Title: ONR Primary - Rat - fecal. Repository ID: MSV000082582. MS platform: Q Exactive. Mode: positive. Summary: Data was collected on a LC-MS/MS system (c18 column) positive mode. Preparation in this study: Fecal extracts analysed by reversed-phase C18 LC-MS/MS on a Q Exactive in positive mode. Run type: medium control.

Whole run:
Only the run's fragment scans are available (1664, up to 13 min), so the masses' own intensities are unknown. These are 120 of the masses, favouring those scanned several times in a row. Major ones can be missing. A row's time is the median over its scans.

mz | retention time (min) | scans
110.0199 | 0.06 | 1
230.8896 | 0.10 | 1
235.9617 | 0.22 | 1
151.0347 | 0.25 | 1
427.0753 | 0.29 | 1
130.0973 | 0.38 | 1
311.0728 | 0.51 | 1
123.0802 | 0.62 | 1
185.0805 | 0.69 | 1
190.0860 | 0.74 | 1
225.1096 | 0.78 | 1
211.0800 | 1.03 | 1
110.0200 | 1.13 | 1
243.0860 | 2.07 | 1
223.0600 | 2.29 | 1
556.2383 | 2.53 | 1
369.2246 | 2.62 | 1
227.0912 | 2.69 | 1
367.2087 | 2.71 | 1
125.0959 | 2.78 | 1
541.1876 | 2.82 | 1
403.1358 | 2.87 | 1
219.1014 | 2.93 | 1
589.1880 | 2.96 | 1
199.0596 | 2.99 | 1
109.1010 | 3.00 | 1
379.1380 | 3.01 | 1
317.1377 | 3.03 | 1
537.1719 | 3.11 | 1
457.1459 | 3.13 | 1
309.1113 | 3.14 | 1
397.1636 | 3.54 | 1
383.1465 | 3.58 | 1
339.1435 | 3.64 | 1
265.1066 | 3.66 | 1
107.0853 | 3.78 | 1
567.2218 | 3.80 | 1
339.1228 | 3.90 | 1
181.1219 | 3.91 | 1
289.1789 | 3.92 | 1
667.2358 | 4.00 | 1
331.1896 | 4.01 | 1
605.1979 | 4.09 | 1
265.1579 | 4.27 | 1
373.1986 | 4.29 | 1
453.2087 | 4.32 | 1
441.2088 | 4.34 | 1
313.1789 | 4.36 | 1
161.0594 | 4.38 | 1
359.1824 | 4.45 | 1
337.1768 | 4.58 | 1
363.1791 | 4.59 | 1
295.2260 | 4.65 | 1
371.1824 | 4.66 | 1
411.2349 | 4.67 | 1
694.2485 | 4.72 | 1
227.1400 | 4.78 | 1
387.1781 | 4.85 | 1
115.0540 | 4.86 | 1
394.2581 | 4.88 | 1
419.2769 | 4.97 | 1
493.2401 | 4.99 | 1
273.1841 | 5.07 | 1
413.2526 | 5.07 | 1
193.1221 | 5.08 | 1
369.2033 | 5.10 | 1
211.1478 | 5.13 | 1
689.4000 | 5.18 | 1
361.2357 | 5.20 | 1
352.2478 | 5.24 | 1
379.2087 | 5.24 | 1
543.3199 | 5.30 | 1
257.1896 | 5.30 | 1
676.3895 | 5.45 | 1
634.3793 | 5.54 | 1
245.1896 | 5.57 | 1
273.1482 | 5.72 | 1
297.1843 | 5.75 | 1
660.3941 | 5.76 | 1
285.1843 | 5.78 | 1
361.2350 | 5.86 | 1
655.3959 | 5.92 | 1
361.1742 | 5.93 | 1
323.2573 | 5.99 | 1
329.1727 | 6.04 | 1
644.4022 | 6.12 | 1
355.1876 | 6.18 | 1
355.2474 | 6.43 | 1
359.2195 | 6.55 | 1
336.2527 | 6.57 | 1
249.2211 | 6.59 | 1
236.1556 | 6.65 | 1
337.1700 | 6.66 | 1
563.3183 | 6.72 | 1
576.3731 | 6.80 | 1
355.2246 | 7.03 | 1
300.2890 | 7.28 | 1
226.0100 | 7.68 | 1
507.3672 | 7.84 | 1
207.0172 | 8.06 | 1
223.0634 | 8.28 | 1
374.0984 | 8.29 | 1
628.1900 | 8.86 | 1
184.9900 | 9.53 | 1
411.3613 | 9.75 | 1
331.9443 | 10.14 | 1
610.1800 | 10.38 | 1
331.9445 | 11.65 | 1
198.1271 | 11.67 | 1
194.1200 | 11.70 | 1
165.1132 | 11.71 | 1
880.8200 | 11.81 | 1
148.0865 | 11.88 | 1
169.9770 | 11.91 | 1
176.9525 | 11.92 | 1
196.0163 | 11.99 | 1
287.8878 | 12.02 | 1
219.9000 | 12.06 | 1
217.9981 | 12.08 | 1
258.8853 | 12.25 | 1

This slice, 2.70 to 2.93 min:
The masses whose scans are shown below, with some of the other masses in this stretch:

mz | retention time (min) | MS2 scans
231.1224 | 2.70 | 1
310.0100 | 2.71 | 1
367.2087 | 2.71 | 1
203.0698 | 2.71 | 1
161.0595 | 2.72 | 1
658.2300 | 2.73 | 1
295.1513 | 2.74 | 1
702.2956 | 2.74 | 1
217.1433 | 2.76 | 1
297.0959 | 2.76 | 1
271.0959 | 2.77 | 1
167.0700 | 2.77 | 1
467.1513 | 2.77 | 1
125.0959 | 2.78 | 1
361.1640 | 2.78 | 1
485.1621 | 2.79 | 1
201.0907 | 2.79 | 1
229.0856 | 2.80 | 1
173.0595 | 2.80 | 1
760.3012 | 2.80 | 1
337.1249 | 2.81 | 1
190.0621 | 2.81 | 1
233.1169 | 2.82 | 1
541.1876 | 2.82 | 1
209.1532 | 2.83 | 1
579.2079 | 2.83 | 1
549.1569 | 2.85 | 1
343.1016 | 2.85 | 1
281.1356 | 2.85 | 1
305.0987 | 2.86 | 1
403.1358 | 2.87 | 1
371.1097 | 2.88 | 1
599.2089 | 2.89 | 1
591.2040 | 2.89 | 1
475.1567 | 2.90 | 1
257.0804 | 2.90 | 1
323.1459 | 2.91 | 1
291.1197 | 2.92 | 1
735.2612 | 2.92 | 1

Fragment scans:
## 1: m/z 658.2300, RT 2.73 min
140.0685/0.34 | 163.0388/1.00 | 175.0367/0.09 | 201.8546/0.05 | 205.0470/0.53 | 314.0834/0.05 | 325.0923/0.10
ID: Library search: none. Candidate ion formulas, none certain: C27H41NNaO16+, score 0.28.

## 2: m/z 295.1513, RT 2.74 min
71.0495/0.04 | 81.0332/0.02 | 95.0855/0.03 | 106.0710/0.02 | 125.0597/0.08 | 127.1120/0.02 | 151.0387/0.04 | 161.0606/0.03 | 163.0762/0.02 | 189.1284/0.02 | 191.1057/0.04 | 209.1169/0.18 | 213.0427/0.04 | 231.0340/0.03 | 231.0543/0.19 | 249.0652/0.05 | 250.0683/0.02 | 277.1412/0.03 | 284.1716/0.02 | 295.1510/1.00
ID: Best ion formula, uncertain: C14H24NaO5+. A better scan would help confirm this.
Annotated peaks: 71.0495 = C4H7O+ | 81.0332 = C5H5O+ | 95.0855 = C7H11+ | 125.0597 = C7H9O2+ loss of C7H15NaO3 | 127.1120 = C8H15O+ loss of C6H9NaO4 | 151.0387 = C8H7O3+ | 161.0606 = C10H9O2+ | 191.1057 = C12H15O2+ | 209.1169 = C12H17O3+ | 277.1412 = C14H22NaO4+ loss of H2O | 295.1510 = C14H24NaO5+ precursor

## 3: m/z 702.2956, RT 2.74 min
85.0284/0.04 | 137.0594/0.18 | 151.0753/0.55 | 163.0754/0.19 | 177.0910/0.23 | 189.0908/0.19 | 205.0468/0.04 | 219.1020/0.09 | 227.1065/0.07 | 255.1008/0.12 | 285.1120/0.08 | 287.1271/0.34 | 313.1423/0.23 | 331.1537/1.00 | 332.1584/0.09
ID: Ion C32H48NO16+, likely [M+NH4]+ of C32H44O16; structure open. Likely class: 2-arylbenzofuran flavonoids.
Annotated peaks: 85.0284 = C4H5O2+ | 137.0594 = C8H9O2+ | 151.0753 = C9H11O2+ | 163.0754 = C10H11O2+ | 177.0910 = C11H13O2+ | 189.0908 = C12H13O2+ | 219.1020 = C13H15O3+ | 227.1065 = C15H15O2+ | 255.1008 = C16H15O3+ | 285.1120 = C17H17O4+ | 287.1271 = C17H19O4+ | 313.1423 = C19H21O4+ | 331.1537 = C19H23O5+

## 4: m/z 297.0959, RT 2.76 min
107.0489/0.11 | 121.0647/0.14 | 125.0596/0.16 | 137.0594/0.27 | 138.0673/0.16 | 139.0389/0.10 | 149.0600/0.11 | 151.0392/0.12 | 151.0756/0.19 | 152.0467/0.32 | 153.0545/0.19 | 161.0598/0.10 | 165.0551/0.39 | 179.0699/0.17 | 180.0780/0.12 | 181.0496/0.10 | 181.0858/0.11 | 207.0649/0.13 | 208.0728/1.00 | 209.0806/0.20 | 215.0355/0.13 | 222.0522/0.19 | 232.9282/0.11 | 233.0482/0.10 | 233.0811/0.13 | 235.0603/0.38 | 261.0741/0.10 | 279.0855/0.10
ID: Ion C14H17O7+, likely [M+H]+ of C14H16O7; structure open.
Annotated peaks: 107.0489 = C7H7O+ loss of C7H10O6 | 121.0647 = C8H9O+ loss of C6H8O6 | 125.0596 = C7H9O2+ loss of C7H8O5 | 137.0594 = C8H9O2+ loss of C6H8O5 | 138.0673 = C8H10O2+• | 139.0389 = C7H7O3+ loss of C7H10O4 | 149.0600 = C9H9O2+ loss of C5H8O5 | 151.0392 = C8H7O3+ loss of C6H10O4 | 151.0756 = C9H11O2+ loss of C5H6O5 | 152.0467 = C8H8O3+• | 153.0545 = C8H9O3+ loss of C6H8O4 | 161.0598 = C10H9O2+ loss of C4H8O5 | 165.0551 = C9H9O3+ loss of C5H8O4 | 179.0699 = C10H11O3+ loss of C4H6O4 | 180.0780 = C10H12O3+• | 181.0496 = C9H9O4+ loss of C5H8O3 | 181.0858 = C10H13O3+ loss of C4H4O4 | 207.0649 = C11H11O4+ loss of C3H6O3 | 208.0728 = C11H12O4+• | 209.0806 = C11H13O4+ loss of C3H4O3 | 222.0522 = C11H10O5+• | 233.0811 = C13H13O4+ loss of CH2O2 + H2O | 235.0603 = C12H11O5+ loss of C2H6O2 | 279.0855 = C14H15O6+ loss of H2O

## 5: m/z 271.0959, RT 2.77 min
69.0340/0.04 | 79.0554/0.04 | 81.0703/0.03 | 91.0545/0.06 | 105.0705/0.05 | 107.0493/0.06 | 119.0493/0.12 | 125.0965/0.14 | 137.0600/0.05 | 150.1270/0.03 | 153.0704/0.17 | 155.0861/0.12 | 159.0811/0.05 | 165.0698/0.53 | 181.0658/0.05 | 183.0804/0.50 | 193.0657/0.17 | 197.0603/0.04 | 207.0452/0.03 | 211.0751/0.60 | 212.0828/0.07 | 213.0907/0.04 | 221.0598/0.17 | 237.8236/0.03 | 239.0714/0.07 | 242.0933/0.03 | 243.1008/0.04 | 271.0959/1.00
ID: Ion C16H15O4+, likely [M+H]+ of C16H14O4; structure open.
Candidates for C16H14O4 [M+H]+, with the chance of each: COc1cc(C=Cc2ccc(O)c(C=O)c2)ccc1O (0.12) | COc1cc(C=Cc2ccc(O)cc2)cc(C=O)c1O (in silico) (0.05) | not listed (0.83)
Annotated peaks: 69.0340 = C4H5O+ | 81.0703 = C6H9+ loss of C10H6O4 | 91.0545 = C7H7+ loss of C9H8O4 | 105.0705 = C8H9+ loss of C8H6O4 | 107.0493 = C7H7O+ loss of C9H8O3 | 119.0493 = C8H7O+ loss of C8H8O3 | 137.0600 = C8H9O2+ loss of C8H6O2 | 153.0704 = C12H9+ loss of C4H6O4 | 155.0861 = C12H11+ loss of C4H4O4 | 159.0811 = C11H11O+ loss of C5H4O3 | 165.0698 = C13H9+ loss of C3H6O4 | 183.0804 = C13H11O+ loss of C3H4O3 | 193.0657 = C14H9O+ loss of C2H6O3 | 197.0603 = C13H9O2+ loss of C3H6O2 | 211.0751 = C14H11O2+ loss of C2H4O2 | 212.0828 = C14H12O2+• | 213.0907 = C14H13O2+ loss of C2H2O2 | 221.0598 = C15H9O2+ | 243.1008 = C15H15O3+ loss of CO | 271.0959 = C16H15O4+ precursor

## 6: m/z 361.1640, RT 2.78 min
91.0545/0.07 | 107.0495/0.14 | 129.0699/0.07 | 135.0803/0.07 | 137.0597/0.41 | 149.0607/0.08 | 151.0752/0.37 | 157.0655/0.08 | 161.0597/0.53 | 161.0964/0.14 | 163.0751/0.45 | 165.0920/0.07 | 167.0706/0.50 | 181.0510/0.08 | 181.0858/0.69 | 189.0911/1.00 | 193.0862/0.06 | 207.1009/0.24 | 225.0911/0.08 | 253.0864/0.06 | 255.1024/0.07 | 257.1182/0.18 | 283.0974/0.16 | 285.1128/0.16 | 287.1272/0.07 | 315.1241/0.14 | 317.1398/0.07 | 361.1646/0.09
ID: The ion is C20H25O6+.
Annotated peaks: 91.0545 = C7H7+ | 107.0495 = C7H7O+ | 129.0699 = C10H9+ | 135.0803 = C9H11O+ | 137.0597 = C8H9O2+ | 151.0752 = C9H11O2+ | 157.0655 = C11H9O+ | 161.0597 = C10H9O2+ | 161.0964 = C11H13O+ | 163.0751 = C10H11O2+ loss of C10H14O4 | 167.0706 = C9H11O3+ loss of C11H14O3 | 181.0858 = C10H13O3+ loss of C10H12O3 | 189.0911 = C12H13O2+ loss of C8H12O4 | 193.0862 = C11H13O3+ loss of C9H12O3 | 207.1009 = C12H15O3+ loss of C8H10O3 | 225.0911 = C15H13O2+ loss of C5H12O4 | 255.1024 = C16H15O3+ loss of C4H10O3 | 285.1128 = C17H17O4+ loss of C3H8O2 | 287.1272 = C17H19O4+ loss of C3H6O2 | 361.1646 = C20H25O6+ precursor

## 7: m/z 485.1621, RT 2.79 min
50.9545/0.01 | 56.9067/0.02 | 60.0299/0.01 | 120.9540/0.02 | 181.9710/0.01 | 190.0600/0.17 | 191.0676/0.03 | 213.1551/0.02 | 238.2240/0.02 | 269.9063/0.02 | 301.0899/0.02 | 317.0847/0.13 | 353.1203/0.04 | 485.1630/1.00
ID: Ion C20H30NaO12+, likely [M+Na]+ of C20H30O12; structure open.
Annotated peaks: 190.0600 = C9H11NaO3+• | 191.0676 = C9H12NaO3+ | 301.0899 = C11H18NaO8+ loss of C9H12O4 | 317.0847 = C11H18NaO9+ loss of C9H12O3 | 353.1203 = C15H22NaO8+ loss of C5H8O4 | 485.1630 = C20H30NaO12+ precursor

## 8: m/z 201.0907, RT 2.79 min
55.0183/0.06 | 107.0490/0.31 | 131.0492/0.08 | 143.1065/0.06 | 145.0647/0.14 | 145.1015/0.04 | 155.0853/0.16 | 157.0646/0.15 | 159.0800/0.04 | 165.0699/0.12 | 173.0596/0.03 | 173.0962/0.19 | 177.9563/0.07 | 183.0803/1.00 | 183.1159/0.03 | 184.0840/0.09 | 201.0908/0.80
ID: The ion is C13H13O2+.
Annotated peaks: 55.0183 = C3H3O+ loss of C10H10O | 107.0490 = C7H7O+ loss of C6H6O | 131.0492 = C9H7O+ loss of C4H6O | 145.0647 = C10H9O+ loss of C3H4O | 155.0853 = C12H11+ loss of CH2O2 | 157.0646 = C11H9O+ loss of C2H4O | 165.0699 = C13H9+ loss of 2 H2O | 173.0962 = C12H13O+ loss of CO | 183.0803 = C13H11O+ loss of H2O | 201.0908 = C13H13O2+ precursor

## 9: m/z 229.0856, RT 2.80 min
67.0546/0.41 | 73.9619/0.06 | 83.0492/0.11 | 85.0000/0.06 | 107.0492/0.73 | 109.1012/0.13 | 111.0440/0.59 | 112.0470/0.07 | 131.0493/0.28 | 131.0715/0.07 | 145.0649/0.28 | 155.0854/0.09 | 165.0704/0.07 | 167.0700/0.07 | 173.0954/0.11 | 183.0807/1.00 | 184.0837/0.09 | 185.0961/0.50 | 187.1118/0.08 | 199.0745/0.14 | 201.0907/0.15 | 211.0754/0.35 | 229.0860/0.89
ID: Ion C14H13O3+, likely [M+H]+ of C14H12O3; structure open.
Annotated peaks: 67.0546 = C5H7+ loss of C9H6O3 | 83.0492 = C5H7O+ loss of C9H6O2 | 107.0492 = C7H7O+ loss of C7H6O2 | 111.0440 = C6H7O2+ loss of C8H6O | 131.0493 = C9H7O+ loss of C5H6O2 | 145.0649 = C10H9O+ loss of C4H4O2 | 155.0854 = C12H11+ loss of C2H2O3 | 165.0704 = C13H9+ loss of CH2O2 + H2O | 173.0954 = C12H13O+ loss of C2O2 | 183.0807 = C13H11O+ loss of CH2O2 | 185.0961 = C13H13O+ loss of CO2 | 199.0745 = C13H11O2+ loss of CH2O | 201.0907 = C13H13O2+ loss of CO | 211.0754 = C14H11O2+ loss of H2O | 229.0860 = C14H13O3+ precursor

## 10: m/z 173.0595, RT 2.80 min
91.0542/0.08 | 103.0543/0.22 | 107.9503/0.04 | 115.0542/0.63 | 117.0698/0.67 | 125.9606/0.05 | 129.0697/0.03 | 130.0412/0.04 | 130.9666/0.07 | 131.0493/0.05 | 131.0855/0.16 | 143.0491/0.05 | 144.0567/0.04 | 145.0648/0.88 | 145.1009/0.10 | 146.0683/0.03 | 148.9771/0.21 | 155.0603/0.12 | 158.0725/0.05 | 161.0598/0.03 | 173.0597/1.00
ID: The ion is C11H9O2+.
Annotated peaks: 91.0542 = C7H7+ loss of C4H2O2 | 103.0543 = C8H7+ loss of C3H2O2 | 115.0542 = C9H7+ loss of C2H2O2 | 117.0698 = C9H9+ loss of C2O2 | 131.0493 = C9H7O+ loss of C2H2O | 143.0491 = C10H7O+ loss of CH2O | 145.0648 = C10H9O+ loss of CO | 173.0597 = C11H9O2+ precursor

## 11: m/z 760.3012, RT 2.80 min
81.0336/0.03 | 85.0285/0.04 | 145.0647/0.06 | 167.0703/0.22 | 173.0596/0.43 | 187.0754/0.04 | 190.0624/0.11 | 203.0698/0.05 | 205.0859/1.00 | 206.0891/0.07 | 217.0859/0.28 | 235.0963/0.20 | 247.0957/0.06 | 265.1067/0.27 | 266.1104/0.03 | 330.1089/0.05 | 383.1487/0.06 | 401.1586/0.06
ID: [M+NH4]+, C34H46O18, COc1cc(C2OCC3C(c4cc(OC)c(OC5OC(CO)C(O)C(O)C5O)c(OC)c4)OCC23)cc(OC)c1OC1OC(CO)C(O)C(O)C1O, Eleutheroside E [level 2] Regioisomers cannot be ruled out by MS2.
Annotated peaks: 167.0703 = C9H11O3+ | 173.0596 = C11H9O2+ | 190.0624 = C11H10O3+• | 203.0698 = C12H11O3+ | 205.0859 = C12H13O3+ | 217.0859 = C13H13O3+ | 235.0963 = C13H15O4+ | 247.0957 = C14H15O4+ | 265.1067 = C14H17O5+ | 383.1487 = C22H23O6+ | 401.1586 = C22H25O7+

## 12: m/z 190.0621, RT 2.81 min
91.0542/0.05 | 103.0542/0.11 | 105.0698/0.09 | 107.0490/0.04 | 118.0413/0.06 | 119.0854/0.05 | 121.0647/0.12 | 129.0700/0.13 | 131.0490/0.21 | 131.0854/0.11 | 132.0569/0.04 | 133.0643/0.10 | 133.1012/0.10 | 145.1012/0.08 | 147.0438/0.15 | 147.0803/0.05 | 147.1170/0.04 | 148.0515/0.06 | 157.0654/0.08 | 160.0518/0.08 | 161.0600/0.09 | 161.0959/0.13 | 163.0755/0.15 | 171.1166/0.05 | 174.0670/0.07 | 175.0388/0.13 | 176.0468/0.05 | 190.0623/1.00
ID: Probably not a sample metabolite as such: calcium adduct ion, CaC5H14N2O3+.

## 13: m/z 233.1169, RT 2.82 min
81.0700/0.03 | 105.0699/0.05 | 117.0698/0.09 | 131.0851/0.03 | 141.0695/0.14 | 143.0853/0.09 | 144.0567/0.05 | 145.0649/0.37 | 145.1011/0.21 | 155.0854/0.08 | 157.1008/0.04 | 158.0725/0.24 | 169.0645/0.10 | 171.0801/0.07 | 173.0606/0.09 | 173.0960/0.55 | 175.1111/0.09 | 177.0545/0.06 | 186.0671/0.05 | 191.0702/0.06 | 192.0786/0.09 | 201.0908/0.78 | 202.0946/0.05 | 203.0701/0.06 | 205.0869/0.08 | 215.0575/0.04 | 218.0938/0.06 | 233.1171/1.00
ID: The ion is C14H17O3+.
Annotated peaks: 105.0699 = C8H9+ loss of C6H8O3 | 117.0698 = C9H9+ loss of C5H8O3 | 141.0695 = C11H9+ loss of C3H8O3 | 143.0853 = C11H11+ loss of C3H6O3 | 145.0649 = C10H9O+ loss of C4H8O2 | 145.1011 = C11H13+ loss of C3H4O3 | 155.0854 = C12H11+ loss of C2H6O3 | 157.1008 = C12H13+ loss of C2H4O3 | 158.0725 = C11H10O+• | 169.0645 = C12H9O+ | 171.0801 = C12H11O+ loss of C2H6O2 | 173.0606 = C11H9O2+ loss of C3H8O | 173.0960 = C12H13O+ loss of C2H4O2 | 175.1111 = C12H15O+ loss of C2H2O2 | 177.0545 = C10H9O3+ loss of C4H8 | 191.0702 = C11H11O3+ loss of C3H6 | 192.0786 = C11H12O3+• | 201.0908 = C13H13O2+ loss of CH4O | 203.0701 = C12H11O3+ loss of C2H6 | 205.0869 = C12H13O3+ loss of C2H4 | 233.1171 = C14H17O3+ precursor

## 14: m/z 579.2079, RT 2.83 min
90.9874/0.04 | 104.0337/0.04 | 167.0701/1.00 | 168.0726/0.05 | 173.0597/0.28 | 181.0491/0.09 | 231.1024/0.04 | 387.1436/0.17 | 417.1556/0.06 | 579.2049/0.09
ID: The ion is C28H35O13+.
Candidates for C28H36O14 [M+H-H2O]+, with the chance of each: COc1cc(C2OCC3(OC4OC(CO)C(O)C(O)C4O)C(c4cc(OC)c(O)c(OC)c4)OCC23)cc(OC)c1O (0.15) | not listed (0.85)
Annotated peaks: 167.0701 = C9H11O3+ | 173.0597 = C11H9O2+ | 181.0491 = C9H9O4+ | 231.1024 = C14H15O3+ | 387.1436 = C21H23O7+ loss of C7H12O6 | 417.1556 = C22H25O8+ loss of C6H10O5 | 579.2049 = C28H35O13+ precursor

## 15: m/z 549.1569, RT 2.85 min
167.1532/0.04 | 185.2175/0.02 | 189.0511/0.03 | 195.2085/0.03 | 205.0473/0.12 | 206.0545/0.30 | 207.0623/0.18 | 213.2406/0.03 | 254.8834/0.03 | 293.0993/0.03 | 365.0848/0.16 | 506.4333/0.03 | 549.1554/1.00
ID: Ion C24H30NaO13+, likely [M+Na]+ of C24H30O13; structure open. Likely class: Tannins.
Candidates for C24H30O13 [M+Na]+, with the chance of each: COc1cc(C(=O)OCC2OC(Oc3c(OC)cc(CO)cc3OC)C(O)C(O)C2O)cc(OC)c1O (in silico) (0.20) | not listed (0.80)
Annotated peaks: 205.0473 = C9H10NaO4+ | 206.0545 = C9H11NaO4+• | 207.0623 = C9H12NaO4+ | 293.0993 = C13H18NaO6+ | 365.0848 = C15H18NaO9+ loss of C9H12O4 | 549.1554 = C24H30NaO13+ precursor

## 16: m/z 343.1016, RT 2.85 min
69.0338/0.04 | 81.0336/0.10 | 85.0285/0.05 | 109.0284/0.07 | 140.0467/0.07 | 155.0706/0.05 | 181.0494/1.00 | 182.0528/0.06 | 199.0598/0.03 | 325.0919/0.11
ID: [M+H-H2O]+ of C15H20O10; a weak lead is COc1cc(C(=O)OCC2OC(O)C(O)C(O)C2O)cc(OC)c1O or something close to it. Likely class: Tannins.
Annotated peaks: 69.0338 = C4H5O+ | 81.0336 = C5H5O+ | 85.0285 = C4H5O2+ | 109.0284 = C6H5O2+ | 155.0706 = C8H11O3+ loss of C7H8O6 | 181.0494 = C9H9O4+ loss of C6H10O5 | 325.0919 = C15H17O8+ loss of H2O

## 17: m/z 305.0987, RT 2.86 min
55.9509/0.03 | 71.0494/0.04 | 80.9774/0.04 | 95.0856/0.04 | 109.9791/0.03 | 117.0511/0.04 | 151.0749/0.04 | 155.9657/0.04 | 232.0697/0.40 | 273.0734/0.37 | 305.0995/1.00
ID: Best ion formula, uncertain: C14H18NaO6+.
Candidates for C14H18O6 [M+Na]+, with the chance of each: methyl 2-(4-butanoyl-5-hydroxy-2-methoxyphenoxy)acetate, CCCC(=O)c1cc(OC)c(OCC(=O)OC)cc1O (0.14) | not listed (0.86)
Annotated peaks: 71.0494 = C4H7O+ | 95.0856 = C7H11+ | 151.0749 = C9H11O2+ loss of C5H7NaO4 | 232.0697 = C11H13NaO4+• | 273.0734 = C13H14NaO5+ loss of CH4O | 305.0995 = C14H18NaO6+ precursor

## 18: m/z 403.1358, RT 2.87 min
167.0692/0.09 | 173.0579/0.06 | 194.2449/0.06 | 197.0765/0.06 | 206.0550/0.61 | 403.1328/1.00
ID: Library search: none. No confident formula.

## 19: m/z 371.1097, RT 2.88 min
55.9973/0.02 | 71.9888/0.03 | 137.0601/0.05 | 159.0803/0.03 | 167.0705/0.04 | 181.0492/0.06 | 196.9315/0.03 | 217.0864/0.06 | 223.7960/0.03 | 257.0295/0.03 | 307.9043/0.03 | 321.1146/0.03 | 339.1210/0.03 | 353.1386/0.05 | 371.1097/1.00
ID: Best ion formula, uncertain: C18H20NaO7+.

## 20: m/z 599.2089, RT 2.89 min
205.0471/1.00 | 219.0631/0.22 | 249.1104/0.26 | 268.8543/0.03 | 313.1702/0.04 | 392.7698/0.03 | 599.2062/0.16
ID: Ion C29H36NaO12+, likely [M+Na]+ of C29H36O12; structure open.
Annotated peaks: 205.0471 = C9H10NaO4+ | 219.0631 = C10H12NaO4+ | 249.1104 = C12H18NaO4+ | 599.2062 = C29H36NaO12+ precursor

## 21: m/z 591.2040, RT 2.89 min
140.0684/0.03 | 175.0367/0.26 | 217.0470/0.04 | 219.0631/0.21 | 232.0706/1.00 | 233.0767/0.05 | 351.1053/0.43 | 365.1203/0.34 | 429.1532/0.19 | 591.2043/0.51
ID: [M+Na]+ of C27H36O13; a weak lead is Citrusin B, COc1cc(C(O)C(CO)Oc2c(OC)cc(C=CCO)cc2OC)ccc1OC1OC(CO)C(O)C(O)C1O or something close to it.
Annotated peaks: 175.0367 = C8H8NaO3+ | 217.0470 = C10H10NaO4+ | 219.0631 = C10H12NaO4+ | 232.0706 = C11H13NaO4+• | 351.1053 = C15H20NaO8+ | 365.1203 = C16H22NaO8+ | 591.2043 = C27H36NaO13+ precursor

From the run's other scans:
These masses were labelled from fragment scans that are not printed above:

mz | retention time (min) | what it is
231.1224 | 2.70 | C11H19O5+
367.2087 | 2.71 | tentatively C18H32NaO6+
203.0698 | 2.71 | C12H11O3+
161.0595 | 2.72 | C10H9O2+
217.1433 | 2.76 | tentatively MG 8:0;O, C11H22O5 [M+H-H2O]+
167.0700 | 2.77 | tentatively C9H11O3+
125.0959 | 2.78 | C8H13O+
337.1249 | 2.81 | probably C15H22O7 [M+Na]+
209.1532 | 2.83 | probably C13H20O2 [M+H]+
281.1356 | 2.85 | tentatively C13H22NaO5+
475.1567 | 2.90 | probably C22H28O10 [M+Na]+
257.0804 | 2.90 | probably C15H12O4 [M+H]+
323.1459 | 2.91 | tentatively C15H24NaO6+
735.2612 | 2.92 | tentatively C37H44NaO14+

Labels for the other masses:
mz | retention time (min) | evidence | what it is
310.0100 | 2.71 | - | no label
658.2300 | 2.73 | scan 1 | no label
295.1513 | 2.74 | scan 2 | tentatively C14H24NaO5+
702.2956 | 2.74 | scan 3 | probably C32H44O16 [M+NH4]+
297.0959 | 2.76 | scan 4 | probably C14H16O7 [M+H]+
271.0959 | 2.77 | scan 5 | probably C16H14O4 [M+H]+
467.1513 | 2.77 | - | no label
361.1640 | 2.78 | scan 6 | C20H25O6+
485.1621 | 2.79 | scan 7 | probably C20H30O12 [M+Na]+
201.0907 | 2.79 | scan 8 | C13H13O2+
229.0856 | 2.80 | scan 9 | probably C14H12O3 [M+H]+
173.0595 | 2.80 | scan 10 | C11H9O2+
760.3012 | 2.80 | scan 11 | putatively Eleutheroside E or an isomer, C34H46O18 [M+NH4]+
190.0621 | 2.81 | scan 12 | probably a calcium adduct ion
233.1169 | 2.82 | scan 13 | C14H17O3+
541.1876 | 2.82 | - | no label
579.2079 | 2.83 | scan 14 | C28H35O13+
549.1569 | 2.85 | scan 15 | probably C24H30O13 [M+Na]+
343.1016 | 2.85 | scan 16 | tentatively COc1cc(C(=O)OCC2OC(O)C(O)C(O)C2O)cc(OC)c1O or an isomer, C15H20O10 [M+H-H2O]+
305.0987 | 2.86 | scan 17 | tentatively C14H18NaO6+
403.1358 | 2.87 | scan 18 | no label
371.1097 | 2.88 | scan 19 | tentatively C18H20NaO7+
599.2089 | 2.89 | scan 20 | probably C29H36O12 [M+Na]+
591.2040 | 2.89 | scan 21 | tentatively Citrusin B or an isomer, C27H36O13 [M+Na]+
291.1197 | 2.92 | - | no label